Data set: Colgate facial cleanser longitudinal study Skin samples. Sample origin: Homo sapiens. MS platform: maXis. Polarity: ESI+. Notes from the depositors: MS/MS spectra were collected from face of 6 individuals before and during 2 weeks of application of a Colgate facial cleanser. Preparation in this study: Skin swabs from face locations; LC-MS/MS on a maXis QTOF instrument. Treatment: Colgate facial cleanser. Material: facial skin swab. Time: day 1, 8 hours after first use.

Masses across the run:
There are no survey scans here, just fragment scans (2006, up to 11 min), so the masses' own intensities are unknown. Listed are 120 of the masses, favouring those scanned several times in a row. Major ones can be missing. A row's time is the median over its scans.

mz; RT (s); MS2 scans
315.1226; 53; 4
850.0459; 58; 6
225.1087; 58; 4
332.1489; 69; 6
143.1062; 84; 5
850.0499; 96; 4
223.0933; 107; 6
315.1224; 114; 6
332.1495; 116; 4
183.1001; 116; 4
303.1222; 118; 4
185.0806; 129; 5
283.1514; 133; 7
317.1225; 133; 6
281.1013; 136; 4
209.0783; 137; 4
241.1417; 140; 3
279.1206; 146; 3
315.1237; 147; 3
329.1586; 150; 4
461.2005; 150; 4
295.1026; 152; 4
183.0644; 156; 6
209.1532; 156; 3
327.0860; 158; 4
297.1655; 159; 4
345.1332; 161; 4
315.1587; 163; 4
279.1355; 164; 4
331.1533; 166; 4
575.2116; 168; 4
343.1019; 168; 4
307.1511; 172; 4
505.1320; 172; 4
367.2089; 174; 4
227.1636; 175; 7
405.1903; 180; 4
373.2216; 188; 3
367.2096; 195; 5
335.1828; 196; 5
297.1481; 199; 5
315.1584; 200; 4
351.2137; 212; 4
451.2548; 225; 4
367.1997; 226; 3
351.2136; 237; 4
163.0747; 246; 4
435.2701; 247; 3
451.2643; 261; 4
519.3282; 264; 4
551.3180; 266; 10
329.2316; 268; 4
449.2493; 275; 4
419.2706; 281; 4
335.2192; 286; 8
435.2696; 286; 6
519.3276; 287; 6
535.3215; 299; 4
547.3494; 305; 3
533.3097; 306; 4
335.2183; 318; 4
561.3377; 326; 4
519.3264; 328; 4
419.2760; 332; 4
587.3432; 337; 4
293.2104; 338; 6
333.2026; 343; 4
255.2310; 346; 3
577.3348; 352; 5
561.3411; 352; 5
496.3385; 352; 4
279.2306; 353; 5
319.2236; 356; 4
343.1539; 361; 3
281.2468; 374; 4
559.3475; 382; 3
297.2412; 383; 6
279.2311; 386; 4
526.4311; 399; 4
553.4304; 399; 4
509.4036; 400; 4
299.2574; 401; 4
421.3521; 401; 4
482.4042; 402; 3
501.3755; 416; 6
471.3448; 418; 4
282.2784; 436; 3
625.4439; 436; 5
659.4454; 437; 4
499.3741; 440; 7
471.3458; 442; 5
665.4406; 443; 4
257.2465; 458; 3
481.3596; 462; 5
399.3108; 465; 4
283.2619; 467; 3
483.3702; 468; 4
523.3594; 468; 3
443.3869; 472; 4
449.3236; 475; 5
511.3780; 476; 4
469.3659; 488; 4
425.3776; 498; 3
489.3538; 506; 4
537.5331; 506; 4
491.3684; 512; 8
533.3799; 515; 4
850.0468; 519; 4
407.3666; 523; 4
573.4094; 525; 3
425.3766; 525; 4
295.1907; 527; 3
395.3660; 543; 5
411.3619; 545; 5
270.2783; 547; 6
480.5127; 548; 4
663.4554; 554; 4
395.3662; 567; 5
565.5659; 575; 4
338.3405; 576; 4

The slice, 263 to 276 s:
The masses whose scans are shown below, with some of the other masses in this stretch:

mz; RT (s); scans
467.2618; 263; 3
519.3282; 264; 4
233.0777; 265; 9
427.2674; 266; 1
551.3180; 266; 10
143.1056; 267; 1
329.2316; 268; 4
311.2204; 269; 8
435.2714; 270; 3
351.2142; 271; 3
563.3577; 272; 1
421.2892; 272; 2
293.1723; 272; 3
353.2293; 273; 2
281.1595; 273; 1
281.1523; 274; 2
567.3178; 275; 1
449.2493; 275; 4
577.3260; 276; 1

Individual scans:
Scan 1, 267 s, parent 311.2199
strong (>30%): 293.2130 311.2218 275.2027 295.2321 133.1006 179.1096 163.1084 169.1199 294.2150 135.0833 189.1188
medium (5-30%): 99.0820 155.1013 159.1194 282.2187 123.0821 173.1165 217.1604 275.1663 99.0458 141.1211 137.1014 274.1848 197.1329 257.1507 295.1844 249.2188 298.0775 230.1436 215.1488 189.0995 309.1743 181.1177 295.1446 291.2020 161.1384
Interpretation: Best ion formula, uncertain: C18H31O4+. Much of the strong signal is not assigned to this ion.

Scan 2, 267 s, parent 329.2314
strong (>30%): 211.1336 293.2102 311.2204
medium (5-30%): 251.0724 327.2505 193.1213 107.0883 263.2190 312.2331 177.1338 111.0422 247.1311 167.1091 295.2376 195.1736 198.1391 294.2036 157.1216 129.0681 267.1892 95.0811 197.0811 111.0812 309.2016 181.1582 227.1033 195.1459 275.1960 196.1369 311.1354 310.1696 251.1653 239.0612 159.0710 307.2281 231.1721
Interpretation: The ion is C18H33O5+. Much of the strong signal is not assigned to this ion.

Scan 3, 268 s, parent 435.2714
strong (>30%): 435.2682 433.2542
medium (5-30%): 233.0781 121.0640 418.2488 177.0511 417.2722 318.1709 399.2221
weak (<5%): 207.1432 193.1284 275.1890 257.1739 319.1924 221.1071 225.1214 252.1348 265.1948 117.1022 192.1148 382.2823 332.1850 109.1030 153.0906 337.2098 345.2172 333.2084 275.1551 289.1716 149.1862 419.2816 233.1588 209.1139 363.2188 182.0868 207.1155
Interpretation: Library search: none. Candidate ion formulas, none certain: C21H35N6O4+, score 0.12; C24H36N4NaO2+, score 0.10. Fragments with one fitting formula: 117.1022 C5H13N2O+.

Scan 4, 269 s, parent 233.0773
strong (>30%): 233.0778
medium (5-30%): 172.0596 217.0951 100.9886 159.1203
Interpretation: Best ion formula, uncertain: C11H14NaO4+. This scan alone may not settle the call.

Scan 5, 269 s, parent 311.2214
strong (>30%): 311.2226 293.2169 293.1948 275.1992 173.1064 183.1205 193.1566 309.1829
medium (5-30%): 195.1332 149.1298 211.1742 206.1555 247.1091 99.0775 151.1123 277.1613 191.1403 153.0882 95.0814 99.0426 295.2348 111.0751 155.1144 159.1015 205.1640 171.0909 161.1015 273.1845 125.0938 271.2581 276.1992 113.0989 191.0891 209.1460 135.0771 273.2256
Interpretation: Best ion formula, uncertain: C18H31O4+. Much of the strong signal is not assigned to this ion.

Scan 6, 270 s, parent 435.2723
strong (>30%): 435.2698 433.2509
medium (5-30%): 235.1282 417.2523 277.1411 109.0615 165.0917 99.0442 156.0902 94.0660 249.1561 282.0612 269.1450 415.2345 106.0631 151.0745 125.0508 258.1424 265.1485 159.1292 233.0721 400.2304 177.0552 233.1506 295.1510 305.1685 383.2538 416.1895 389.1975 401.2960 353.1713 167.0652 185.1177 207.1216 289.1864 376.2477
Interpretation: Best ion formula, uncertain: C25H39O6+. This scan alone may not settle the call.

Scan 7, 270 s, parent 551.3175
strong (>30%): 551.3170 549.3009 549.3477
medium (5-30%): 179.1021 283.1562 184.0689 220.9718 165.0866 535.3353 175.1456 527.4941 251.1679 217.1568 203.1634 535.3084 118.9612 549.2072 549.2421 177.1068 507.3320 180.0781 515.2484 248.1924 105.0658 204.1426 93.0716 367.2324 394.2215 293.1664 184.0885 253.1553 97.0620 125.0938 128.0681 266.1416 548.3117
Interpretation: Best ion formula, uncertain: C28H48NaO9+.

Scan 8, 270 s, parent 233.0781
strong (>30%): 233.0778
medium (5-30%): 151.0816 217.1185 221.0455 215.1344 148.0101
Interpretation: Best ion formula, uncertain: C11H14NaO4+. This scan alone may not settle the call.

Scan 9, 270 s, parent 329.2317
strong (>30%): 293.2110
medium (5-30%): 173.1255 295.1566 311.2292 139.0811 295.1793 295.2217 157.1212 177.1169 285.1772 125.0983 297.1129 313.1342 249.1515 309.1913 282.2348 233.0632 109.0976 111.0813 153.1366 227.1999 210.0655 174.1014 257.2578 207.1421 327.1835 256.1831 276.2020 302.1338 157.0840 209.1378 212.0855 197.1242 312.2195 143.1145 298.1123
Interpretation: Best ion formula, uncertain: C18H33O5+. Much of the strong signal is not assigned to this ion.

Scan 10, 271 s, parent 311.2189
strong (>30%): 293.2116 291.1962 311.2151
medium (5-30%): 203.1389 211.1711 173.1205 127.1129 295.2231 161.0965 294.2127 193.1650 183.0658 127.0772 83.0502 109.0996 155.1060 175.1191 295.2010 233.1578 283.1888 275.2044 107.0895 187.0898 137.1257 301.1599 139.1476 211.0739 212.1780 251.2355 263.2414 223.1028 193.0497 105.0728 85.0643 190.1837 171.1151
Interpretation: Best ion formula, uncertain: C18H31O4+. This scan alone may not settle the call.

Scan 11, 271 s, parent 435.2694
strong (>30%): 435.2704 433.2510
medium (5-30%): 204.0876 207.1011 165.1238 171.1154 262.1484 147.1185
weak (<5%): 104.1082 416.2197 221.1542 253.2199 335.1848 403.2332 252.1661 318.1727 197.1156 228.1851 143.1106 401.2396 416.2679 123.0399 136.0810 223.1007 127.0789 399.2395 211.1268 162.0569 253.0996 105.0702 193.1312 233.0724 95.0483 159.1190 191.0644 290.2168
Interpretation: Best ion formula, uncertain: C25H39O6+. This scan alone may not settle the call.

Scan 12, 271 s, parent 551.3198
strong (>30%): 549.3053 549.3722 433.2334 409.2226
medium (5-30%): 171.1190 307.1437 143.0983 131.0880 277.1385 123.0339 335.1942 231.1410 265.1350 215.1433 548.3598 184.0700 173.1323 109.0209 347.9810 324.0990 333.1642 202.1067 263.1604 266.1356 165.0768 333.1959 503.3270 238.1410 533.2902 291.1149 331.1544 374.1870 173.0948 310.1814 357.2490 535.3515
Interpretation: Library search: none. No confident formula. Fragments with one fitting formula: 173.1323 C13H17+.

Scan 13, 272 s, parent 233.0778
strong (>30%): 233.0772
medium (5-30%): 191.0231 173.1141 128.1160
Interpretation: Best ion formula, uncertain: C11H14NaO4+. This scan alone may not settle the call.

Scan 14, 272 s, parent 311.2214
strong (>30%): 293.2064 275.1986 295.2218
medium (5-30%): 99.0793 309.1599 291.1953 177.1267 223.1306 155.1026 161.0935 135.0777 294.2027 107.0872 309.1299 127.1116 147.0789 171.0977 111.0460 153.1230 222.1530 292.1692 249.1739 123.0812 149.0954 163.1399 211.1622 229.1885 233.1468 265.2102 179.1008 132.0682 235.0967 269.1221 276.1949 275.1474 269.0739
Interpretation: C18H31O4+; most likely C18H30O4 as [M+H]+. No structure assigned.

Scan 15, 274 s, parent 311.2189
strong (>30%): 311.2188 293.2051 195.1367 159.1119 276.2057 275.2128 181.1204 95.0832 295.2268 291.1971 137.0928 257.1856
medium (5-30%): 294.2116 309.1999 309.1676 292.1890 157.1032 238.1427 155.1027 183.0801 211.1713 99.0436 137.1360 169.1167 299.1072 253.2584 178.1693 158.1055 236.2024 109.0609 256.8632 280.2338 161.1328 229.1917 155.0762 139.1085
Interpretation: The ion is C18H31O4+. This scan alone may not settle the call. Much of the strong signal is not assigned to this ion.

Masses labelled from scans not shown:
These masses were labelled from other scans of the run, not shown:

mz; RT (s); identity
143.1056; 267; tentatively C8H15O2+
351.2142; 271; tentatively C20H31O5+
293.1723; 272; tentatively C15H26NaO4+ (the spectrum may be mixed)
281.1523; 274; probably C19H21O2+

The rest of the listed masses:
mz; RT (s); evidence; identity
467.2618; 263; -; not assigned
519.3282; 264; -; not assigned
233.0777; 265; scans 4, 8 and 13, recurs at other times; tentatively C11H14NaO4+ (perhaps background, or a peak's tail)
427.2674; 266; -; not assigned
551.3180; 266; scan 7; tentatively C28H48NaO9+
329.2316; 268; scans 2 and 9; probably C18H33O5+ (the spectrum may be mixed)
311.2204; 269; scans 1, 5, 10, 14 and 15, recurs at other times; probably C18H30O4 [M+H]+ (perhaps background, or a peak's tail)
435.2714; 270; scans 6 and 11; tentatively C25H39O6+
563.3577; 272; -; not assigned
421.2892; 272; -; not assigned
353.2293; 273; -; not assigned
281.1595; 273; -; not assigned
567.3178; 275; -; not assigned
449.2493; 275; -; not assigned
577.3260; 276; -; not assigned